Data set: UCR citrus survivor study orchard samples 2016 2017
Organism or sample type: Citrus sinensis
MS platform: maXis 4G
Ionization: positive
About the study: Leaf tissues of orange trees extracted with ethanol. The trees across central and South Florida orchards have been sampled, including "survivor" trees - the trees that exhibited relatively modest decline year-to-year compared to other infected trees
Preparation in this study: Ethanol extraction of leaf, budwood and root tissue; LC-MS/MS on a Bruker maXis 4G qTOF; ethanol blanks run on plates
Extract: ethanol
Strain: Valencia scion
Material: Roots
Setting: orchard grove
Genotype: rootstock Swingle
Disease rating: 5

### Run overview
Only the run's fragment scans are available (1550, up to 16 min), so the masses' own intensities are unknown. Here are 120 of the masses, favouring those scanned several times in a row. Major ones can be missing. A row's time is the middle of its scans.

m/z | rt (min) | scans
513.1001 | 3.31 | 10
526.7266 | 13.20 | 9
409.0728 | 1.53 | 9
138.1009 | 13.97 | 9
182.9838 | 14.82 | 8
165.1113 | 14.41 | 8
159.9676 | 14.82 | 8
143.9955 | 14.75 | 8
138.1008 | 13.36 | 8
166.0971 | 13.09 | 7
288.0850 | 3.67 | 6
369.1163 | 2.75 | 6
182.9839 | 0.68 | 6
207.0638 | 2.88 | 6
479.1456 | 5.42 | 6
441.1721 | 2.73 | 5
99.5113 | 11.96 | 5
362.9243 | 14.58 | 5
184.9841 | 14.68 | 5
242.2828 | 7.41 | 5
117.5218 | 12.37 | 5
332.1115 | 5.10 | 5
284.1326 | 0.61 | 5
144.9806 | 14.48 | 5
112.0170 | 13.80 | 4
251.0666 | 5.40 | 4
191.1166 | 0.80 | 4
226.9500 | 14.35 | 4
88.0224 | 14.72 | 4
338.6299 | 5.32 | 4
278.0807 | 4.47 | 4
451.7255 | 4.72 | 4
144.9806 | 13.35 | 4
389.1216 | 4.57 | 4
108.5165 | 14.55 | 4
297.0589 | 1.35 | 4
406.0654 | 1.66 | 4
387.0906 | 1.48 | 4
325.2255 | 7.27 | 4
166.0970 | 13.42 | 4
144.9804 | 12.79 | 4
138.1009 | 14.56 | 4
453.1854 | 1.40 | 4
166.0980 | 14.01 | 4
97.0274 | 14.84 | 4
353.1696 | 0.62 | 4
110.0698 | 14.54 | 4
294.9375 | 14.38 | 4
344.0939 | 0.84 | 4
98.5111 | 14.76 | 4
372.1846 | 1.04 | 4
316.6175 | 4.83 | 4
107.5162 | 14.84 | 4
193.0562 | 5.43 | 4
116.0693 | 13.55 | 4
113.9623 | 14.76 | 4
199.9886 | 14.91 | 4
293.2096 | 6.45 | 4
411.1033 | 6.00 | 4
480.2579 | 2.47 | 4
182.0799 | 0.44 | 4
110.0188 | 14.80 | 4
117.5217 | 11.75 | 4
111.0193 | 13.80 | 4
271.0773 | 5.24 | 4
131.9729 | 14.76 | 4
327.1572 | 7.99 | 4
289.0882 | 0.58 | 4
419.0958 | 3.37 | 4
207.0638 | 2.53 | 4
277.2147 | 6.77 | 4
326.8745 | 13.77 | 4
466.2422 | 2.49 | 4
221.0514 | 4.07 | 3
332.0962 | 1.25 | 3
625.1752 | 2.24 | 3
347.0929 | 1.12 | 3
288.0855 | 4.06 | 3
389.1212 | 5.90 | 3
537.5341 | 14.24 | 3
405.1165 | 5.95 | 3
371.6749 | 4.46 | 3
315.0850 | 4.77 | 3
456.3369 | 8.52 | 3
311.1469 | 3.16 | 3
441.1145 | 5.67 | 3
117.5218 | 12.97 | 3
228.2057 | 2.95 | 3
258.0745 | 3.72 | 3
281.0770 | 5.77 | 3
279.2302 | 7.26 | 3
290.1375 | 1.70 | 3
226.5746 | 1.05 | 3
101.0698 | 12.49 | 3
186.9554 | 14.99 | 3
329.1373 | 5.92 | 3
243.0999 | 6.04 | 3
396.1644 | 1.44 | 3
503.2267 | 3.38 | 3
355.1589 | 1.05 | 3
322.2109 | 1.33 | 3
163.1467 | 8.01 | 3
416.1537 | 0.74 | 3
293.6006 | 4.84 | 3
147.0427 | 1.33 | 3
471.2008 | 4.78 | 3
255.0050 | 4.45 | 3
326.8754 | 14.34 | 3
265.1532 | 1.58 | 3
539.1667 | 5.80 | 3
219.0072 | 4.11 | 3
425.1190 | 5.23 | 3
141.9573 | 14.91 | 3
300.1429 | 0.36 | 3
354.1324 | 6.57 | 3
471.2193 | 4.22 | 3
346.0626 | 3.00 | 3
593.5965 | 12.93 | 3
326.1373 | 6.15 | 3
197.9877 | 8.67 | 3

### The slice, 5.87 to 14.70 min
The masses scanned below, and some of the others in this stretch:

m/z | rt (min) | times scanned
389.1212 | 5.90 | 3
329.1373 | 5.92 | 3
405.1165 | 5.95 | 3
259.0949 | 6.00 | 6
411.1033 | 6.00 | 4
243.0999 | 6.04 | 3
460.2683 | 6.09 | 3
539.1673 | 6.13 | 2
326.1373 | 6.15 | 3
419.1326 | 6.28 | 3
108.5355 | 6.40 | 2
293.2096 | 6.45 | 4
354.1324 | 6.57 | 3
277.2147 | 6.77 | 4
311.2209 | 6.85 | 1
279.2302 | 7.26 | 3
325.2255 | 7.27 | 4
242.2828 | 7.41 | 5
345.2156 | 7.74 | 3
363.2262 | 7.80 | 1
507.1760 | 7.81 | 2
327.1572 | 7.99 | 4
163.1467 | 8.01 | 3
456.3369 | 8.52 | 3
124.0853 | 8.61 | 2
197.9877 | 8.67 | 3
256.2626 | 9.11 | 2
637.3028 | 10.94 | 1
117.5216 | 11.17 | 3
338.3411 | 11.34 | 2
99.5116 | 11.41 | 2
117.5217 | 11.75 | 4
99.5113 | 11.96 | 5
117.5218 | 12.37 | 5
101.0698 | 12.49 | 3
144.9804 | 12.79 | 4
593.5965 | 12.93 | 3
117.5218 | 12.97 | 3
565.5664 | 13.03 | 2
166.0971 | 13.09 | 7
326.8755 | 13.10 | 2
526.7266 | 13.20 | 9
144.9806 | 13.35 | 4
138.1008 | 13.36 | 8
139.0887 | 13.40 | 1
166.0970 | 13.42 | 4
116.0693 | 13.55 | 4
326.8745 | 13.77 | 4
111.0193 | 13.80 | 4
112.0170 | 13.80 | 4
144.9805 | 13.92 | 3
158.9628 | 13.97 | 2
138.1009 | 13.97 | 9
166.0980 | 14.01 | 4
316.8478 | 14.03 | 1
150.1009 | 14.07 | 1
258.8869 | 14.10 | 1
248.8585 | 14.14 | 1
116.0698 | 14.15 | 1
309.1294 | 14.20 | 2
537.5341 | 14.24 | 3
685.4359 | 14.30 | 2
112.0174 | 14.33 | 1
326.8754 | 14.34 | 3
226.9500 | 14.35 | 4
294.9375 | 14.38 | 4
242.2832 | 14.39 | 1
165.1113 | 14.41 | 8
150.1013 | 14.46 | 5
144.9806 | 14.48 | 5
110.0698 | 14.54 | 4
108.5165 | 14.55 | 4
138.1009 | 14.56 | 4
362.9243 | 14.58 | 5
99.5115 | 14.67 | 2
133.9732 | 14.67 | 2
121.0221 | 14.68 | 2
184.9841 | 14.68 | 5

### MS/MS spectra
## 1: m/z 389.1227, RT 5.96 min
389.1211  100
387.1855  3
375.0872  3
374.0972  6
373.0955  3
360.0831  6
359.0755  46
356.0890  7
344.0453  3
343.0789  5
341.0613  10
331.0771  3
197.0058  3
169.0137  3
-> Formula C20H20O8, ion [M+H]+. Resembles 5-Demethylnobiletin (COc1ccc(-c2cc(=O)c3c(O)c(OC)c(OC)c(OC)c3o2)cc1OC) but not peak for peak; possibly an isomer.
Peaks: 169.0137 = C7H5O5+ | 197.0058 = C8H5O6+ | 331.0771 = C17H15O7+ (loss of C3H6O) | 341.0613 = C18H13O7+ | 343.0789 = C18H15O7+ (loss of C2H6O) | 359.0755 = C18H15O8+ (loss of C2H6) | 389.1211 = C20H21O8+ precursor

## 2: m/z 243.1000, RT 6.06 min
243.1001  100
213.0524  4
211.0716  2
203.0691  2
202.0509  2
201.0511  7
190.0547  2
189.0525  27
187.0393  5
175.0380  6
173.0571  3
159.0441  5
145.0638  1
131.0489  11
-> Composition C15H15O3+; not identified further. Confidence 1.00. Likely class: Coumarins and derivatives.
Peaks: 131.0489 = C9H7O+ | 145.0638 = C10H9O+ (loss of C5H6O2) | 159.0441 = C10H7O2+ (loss of C5H8O) | 173.0571 = C11H9O2+ (loss of C4H6O) | 175.0380 = C10H7O3+ (loss of C5H8) | 187.0393 = C11H7O3+ (loss of C4H8) | 189.0525 = C11H9O3+ (loss of C4H6) | 203.0691 = C12H11O3+ (loss of C3H4) | 213.0524 = C13H9O3+ (loss of C2H6) | 243.1001 = C15H15O3+ precursor

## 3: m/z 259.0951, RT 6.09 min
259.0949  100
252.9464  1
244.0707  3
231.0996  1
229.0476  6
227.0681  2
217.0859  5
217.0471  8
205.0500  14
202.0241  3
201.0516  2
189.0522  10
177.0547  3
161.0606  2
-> Composition C15H15O4+; not identified further. Confidence 1.00.
Peaks: 177.0547 = C10H9O3+ (loss of C5H6O) | 189.0522 = C11H9O3+ (loss of C4H6O) | 201.0516 = C12H9O3+ (loss of C3H6O) | 205.0500 = C11H9O4+ (loss of C4H6) | 217.0471 = C12H9O4+ (loss of C3H6) | 217.0859 = C13H13O3+ (loss of C2H2O) | 227.0681 = C14H11O3+ (loss of CH4O) | 229.0476 = C13H9O4+ (loss of C2H6) | 231.0996 = C14H15O3+ (loss of CO) | 259.0949 = C15H15O4+ precursor

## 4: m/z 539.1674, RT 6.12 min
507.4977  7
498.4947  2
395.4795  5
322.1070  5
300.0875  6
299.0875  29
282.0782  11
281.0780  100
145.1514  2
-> Composition C30H28NaO8+; not identified further. Confidence 0.99.

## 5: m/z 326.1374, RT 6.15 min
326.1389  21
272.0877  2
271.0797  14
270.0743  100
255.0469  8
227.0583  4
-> Composition C19H20NO4+; not identified further. Confidence 1.00.
Structure candidates for C19H19NO4 [M+H]+, most likely first: Junosine, CC(C)=CCc1c(O)cc2c(c1O)c(=O)c1cccc(O)c1n2C 22% | Buxifoliadine C, COc1cc2[nH]c3c(O)cccc3c(=O)c2c(O)c1CC=C(C)C 10% | Glycocitrine-I, CC(C)=CCc1c(O)cc(O)c2c(=O)c3cccc(O)c3n(C)c12 6% | none of these 62%
Peaks: 270.0743 = C15H12NO4+ (loss of C4H8) | 326.1389 = C19H20NO4+ precursor

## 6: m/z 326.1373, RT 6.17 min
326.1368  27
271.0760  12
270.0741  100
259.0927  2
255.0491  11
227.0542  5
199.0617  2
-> Composition C19H20NO4+; not identified further. Confidence 1.00.
Structure candidates for C19H19NO4 [M+H]+, most likely first: Junosine, CC(C)=CCc1c(O)cc2c(c1O)c(=O)c1cccc(O)c1n2C 22% | Buxifoliadine C, COc1cc2[nH]c3c(O)cccc3c(=O)c2c(O)c1CC=C(C)C 10% | Glycocitrine-I, CC(C)=CCc1c(O)cc(O)c2c(=O)c3cccc(O)c3n(C)c12 6% | none of these 62%
Peaks: 270.0741 = C15H12NO4+ (loss of C4H8) | 326.1368 = C19H20NO4+ precursor

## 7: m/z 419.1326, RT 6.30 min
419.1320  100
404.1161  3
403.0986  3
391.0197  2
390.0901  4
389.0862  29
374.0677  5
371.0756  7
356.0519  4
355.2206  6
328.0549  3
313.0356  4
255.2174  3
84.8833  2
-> C21H23O9+; most likely C21H22O9 as [M+H]+. No structure assigned. Confidence 0.90.
Structure candidates for C21H22O9 [M+H]+, most likely first: Natsudaidain, COc1ccc(-c2oc3c(OC)c(OC)c(OC)c(OC)c3c(=O)c2O)cc1OC 6% | 8-Hydroxy-3,5,7,3',4',5'-hexamethoxyflavone, COc1cc(-c2oc3c(O)c(OC)cc(OC)c3c(=O)c2OC)cc(OC)c1OC 4% | 3'-Hydroxy-5,6,7,8,4',5'-hexamethoxyflavone, COc1cc(-c2cc(=O)c3c(OC)c(OC)c(OC)c(OC)c3o2)cc(O)c1OC 4% | COc1ccc(-c2oc3c(O)c(OC)c(OC)c(OC)c3c(=O)c2OC)cc1OC 3% | COc1ccc(-c2oc3c(OC)c(OC)c(OC)c(O)c3c(=O)c2OC)cc1OC 3% | none of these 80%
Peaks: 371.0756 = C19H15O8+ | 389.0862 = C19H17O9+ (loss of C2H6) | 403.0986 = C20H19O9+ (loss of CH4) | 419.1320 = C21H23O9+ precursor

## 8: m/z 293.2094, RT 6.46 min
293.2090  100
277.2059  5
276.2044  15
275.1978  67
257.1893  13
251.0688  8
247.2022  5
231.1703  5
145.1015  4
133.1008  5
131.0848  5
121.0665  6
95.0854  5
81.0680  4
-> Composition C18H29O3+; not identified further. Confidence 0.99.
Peaks: 81.0680 = C6H9+ | 95.0854 = C7H11+ | 131.0848 = C10H11+ | 133.1008 = C10H13+ | 145.1015 = C11H13+ | 247.2022 = C17H27O+ (loss of CH2O2) | 257.1893 = C18H25O+ (loss of 2 H2O) | 275.1978 = C18H27O2+ (loss of H2O) | 293.2090 = C18H29O3+ precursor

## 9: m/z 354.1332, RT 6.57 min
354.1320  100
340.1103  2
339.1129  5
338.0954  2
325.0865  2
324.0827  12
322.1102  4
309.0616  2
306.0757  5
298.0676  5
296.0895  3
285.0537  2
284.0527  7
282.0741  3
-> Composition C20H20NO5+; not identified further. Confidence 1.00.
Peaks: 282.0741 = C16H12NO4+ (loss of C4H8O) | 284.0527 = C15H10NO5+ (loss of C5H10) | 296.0895 = C17H14NO4+ (loss of C3H6O) | 298.0676 = C16H12NO5+ (loss of C4H8) | 306.0757 = C18H12NO4+ | 324.0827 = C18H14NO5+ (loss of C2H6) | 354.1320 = C20H20NO5+ precursor

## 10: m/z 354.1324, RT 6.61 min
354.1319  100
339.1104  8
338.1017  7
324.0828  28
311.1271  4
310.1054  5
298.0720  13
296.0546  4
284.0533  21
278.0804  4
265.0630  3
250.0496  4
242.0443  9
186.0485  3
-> Composition C20H20NO5+; not identified further. Confidence 0.99.
Peaks: 242.0443 = C13H8NO4+ | 250.0496 = C15H8NO3+ | 278.0804 = C17H12NO3+ (loss of C3H8O2) | 284.0533 = C15H10NO5+ (loss of C5H10) | 296.0546 = C16H10NO5+ (loss of C4H10) | 298.0720 = C16H12NO5+ (loss of C4H8) | 310.1054 = C18H16NO4+ (loss of C2H4O) | 311.1271 = C19H19O4+ (loss of HNCO) | 324.0828 = C18H14NO5+ (loss of C2H6) | 338.1017 = C19H16NO5+ (loss of CH4) | 354.1319 = C20H20NO5+ precursor

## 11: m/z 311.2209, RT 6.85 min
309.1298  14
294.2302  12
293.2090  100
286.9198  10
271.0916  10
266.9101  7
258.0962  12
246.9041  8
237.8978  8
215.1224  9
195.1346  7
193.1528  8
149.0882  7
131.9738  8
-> C18H31O4+; most likely C18H30O4 as [M+H]+. No structure assigned. Confidence 0.81.
Peaks: 293.2090 = C18H29O3+ (loss of H2O)

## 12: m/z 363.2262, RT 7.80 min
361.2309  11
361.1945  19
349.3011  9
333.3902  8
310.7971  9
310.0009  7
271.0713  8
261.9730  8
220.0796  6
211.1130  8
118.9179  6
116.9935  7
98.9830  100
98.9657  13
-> Formula candidates: C18H36O5P+ 0.12.

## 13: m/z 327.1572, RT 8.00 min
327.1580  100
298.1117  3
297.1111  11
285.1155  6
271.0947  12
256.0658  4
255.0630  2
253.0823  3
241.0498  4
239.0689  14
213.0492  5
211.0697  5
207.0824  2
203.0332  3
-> Composition C20H23O4+; not identified further. Confidence 0.91.
Peaks: 203.0332 = C11H7O4+ | 239.0689 = C15H11O3+ (loss of C5H12O) | 241.0498 = C14H9O4+ (loss of C6H14) | 253.0823 = C16H13O3+ (loss of C4H10O) | 255.0630 = C15H11O4+ (loss of C5H12) | 271.0947 = C16H15O4+ (loss of C4H8) | 297.1111 = C18H17O4+ (loss of C2H6) | 327.1580 = C20H23O4+ precursor

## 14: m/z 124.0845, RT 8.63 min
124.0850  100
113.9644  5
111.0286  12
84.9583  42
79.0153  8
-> Reads as inorganic or metal-containing ion. A better scan would help confirm this. Confidence 0.75.

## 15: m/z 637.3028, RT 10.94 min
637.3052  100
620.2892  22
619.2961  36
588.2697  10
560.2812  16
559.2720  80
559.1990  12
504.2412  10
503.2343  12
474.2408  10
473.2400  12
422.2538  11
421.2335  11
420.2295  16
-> Best ion formula, uncertain: C37H41N4O6+. A better scan would help confirm this. Confidence 0.79.

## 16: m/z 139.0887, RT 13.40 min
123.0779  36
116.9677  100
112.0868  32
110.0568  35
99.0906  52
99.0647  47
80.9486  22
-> Unknown.

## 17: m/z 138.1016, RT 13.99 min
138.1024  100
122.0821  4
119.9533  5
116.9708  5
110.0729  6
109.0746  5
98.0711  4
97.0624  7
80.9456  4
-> C7H12N3+; most likely C7H11N3 as [M+H]+. No structure assigned. Confidence 0.92.
Structure candidates for C7H11N3 [M+H]+, most likely first: 1-cyclopropyl-N-methylpyrazol-3-amine, CNc1ccn(C2CC2)n1 20% | 2-methyl-N-prop-2-enylpyrazol-3-amine, C=CCNc1ccnn1C 12% | 2-methyl-4,5,6,7-tetrahydro-1H-imidazo[4,5-b]pyridine, Cc1nc2c([nH]1)CCCN2 9% | none of these 59%
Peaks: 98.0711 = C4H8N3+ (loss of C3H4) | 109.0746 = C6H9N2+ (loss of CH3N) | 138.1024 = C7H12N3+ precursor

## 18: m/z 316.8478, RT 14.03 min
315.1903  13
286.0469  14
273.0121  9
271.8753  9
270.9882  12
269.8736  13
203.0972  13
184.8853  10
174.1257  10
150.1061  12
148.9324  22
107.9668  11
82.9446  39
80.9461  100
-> Reads as inorganic or metal-containing ion. A better scan would help confirm this. Confidence 0.56.

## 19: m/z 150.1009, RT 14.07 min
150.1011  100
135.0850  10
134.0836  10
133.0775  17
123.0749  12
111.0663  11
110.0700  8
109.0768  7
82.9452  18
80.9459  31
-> Composition C8H12N3+; not identified further. A better scan would help confirm this.

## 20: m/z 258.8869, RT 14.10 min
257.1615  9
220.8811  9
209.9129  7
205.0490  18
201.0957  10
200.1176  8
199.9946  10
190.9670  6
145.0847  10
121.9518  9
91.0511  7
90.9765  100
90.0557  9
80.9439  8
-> Likely salt cluster ion: CH5O4Cl2Na3K+. A better scan would help confirm this. Confidence 0.94.

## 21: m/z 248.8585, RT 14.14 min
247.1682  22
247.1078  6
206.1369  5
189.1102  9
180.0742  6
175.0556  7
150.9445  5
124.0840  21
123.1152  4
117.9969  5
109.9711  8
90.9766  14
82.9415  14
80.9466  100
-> Reads as inorganic or metal-containing ion. A better scan would help confirm this. Confidence 0.78.

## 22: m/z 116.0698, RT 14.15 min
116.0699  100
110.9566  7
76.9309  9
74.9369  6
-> Composition C5H10NO2+; not identified further. A better scan would help confirm this.

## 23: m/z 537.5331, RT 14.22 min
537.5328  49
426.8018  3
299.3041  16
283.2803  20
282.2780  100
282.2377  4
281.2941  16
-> Tentatively N-[2-(hexadecanoylamino)ethyl]hexadecanamide, CCCCCCCCCCCCCCCC(=O)NCCNC(=O)CCCCCCCCCCCCCCC or a related isomer (C34H68N2O2, [M+H]+). Confidence 0.68. Likely class: Fatty Acyls.
Peaks: 281.2941 = C18H37N2+ | 282.2780 = C18H36NO+ | 299.3041 = C18H39N2O+ | 537.5328 = C34H69N2O2+ precursor

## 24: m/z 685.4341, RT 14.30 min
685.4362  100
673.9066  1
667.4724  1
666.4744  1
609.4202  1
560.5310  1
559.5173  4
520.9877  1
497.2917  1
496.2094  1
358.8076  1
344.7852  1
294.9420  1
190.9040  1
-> Composition C42H63NaO4P+; not identified further. Another ion of the same compound would help confirm this.

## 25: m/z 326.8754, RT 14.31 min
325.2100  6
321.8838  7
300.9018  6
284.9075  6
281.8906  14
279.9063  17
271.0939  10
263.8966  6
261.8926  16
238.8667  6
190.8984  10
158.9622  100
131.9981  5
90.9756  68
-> Likely salt cluster ion: C2H4O4Cl2F3Na3K+. A better scan would help confirm this. Confidence 0.93.

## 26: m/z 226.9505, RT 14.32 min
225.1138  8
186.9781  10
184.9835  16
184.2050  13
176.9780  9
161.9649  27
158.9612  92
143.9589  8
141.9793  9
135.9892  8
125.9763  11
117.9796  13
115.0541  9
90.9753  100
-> Reads as salt cluster ion. A better scan would help confirm this. Confidence 0.78.

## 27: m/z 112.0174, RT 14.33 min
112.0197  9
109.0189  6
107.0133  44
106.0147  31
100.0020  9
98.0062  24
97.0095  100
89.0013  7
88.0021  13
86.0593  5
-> No annotation.

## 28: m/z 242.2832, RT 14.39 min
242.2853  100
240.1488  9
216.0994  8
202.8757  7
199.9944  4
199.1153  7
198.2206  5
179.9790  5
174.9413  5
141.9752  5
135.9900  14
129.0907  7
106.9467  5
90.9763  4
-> Best ion formula, uncertain: C16H36N+.

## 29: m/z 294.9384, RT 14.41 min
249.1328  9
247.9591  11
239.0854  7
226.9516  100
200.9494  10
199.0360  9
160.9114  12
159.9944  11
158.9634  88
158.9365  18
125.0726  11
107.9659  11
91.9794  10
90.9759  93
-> Reads as salt cluster ion. Confidence 0.97.

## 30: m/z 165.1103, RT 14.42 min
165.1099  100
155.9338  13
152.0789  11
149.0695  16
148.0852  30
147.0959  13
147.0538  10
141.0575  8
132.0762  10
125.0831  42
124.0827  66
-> Best ion formula, uncertain: C6H14N4Na+. This spectrum alone may not be enough to confirm it.

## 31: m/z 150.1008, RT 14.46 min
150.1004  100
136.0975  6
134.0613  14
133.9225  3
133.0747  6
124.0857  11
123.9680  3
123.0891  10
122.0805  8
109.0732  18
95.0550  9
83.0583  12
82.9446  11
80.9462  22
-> Best ion formula, uncertain: C8H12N3+. A better scan would help confirm this.

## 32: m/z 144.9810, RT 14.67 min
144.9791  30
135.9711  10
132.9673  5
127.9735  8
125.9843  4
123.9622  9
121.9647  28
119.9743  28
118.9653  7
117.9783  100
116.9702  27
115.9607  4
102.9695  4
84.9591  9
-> Reads as inorganic or metal-containing ion. Confidence 0.80.

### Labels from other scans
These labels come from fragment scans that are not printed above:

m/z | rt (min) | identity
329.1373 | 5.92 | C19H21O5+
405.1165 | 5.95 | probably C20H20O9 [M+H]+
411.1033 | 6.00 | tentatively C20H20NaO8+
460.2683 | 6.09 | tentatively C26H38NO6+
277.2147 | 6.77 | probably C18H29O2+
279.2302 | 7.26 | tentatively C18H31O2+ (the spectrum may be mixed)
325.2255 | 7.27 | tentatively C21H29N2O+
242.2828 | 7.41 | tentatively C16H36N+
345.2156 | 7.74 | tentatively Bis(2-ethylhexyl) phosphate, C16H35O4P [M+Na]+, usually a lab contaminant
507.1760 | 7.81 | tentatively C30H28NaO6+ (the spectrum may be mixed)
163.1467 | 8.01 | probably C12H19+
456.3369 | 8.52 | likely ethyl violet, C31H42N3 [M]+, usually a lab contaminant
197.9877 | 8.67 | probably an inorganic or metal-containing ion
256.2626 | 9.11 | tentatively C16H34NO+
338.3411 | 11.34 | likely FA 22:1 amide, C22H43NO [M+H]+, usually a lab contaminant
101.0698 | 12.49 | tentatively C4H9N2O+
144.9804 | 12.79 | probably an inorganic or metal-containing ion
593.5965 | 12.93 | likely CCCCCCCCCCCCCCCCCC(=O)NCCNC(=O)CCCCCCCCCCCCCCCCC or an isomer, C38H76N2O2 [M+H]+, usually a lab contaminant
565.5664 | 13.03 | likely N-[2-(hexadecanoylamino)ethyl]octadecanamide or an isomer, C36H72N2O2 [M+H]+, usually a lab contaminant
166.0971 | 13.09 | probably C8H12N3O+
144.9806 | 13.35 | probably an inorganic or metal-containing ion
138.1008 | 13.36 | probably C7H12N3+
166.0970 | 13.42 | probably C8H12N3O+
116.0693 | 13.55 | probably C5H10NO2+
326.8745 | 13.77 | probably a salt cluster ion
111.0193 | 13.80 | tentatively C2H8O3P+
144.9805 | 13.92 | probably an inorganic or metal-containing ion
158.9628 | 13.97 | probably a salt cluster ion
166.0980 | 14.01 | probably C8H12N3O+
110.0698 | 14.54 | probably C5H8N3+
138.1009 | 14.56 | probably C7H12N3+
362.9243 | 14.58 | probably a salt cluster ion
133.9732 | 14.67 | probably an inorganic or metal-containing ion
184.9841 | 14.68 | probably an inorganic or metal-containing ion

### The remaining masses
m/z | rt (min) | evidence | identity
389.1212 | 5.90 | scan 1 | tentatively 5-Demethylnobiletin or an isomer, C20H20O8 [M+H]+
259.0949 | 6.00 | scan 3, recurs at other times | C15H15O4+ (perhaps background, or a peak's tail)
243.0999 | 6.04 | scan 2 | C15H15O3+
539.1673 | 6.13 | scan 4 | C30H28NaO8+
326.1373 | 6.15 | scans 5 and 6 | C19H20NO4+
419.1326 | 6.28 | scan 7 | probably C21H22O9 [M+H]+
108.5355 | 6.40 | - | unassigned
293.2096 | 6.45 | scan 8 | C18H29O3+
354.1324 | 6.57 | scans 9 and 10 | C20H20NO5+
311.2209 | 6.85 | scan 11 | probably C18H30O4 [M+H]+
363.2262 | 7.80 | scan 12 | unassigned
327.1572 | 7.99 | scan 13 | C20H23O4+
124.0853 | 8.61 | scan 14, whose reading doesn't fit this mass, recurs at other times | unassigned (perhaps background, or a peak's tail)
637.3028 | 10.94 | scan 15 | tentatively C37H41N4O6+
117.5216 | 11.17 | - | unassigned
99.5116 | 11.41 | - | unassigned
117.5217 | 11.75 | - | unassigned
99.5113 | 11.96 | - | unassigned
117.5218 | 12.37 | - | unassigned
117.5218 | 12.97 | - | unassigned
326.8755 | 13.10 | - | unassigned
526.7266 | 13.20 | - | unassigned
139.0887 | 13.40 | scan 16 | unassigned
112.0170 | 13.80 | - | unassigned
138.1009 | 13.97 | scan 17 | probably C7H11N3 [M+H]+
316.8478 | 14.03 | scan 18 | probably an inorganic or metal-containing ion
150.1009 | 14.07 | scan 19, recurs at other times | probably C8H12N3+ (perhaps background, or a peak's tail)
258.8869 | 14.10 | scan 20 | probably a salt cluster ion
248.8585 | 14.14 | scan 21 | probably an inorganic or metal-containing ion
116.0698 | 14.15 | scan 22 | probably C5H10NO2+
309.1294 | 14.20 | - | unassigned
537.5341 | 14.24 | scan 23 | tentatively N-[2-(hexadecanoylamino)ethyl]hexadecanamide or an isomer, C34H68N2O2 [M+H]+, usually a lab contaminant
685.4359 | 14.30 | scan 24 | probably C42H63NaO4P+
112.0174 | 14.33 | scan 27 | unassigned
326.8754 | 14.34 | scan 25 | probably a salt cluster ion
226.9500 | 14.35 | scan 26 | probably a salt cluster ion
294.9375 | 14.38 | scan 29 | probably a salt cluster ion
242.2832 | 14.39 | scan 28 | tentatively C16H36N+
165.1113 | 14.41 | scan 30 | tentatively C6H14N4Na+
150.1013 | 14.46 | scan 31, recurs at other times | tentatively C8H12N3+ (perhaps background, or a peak's tail)
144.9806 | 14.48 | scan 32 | probably an inorganic or metal-containing ion
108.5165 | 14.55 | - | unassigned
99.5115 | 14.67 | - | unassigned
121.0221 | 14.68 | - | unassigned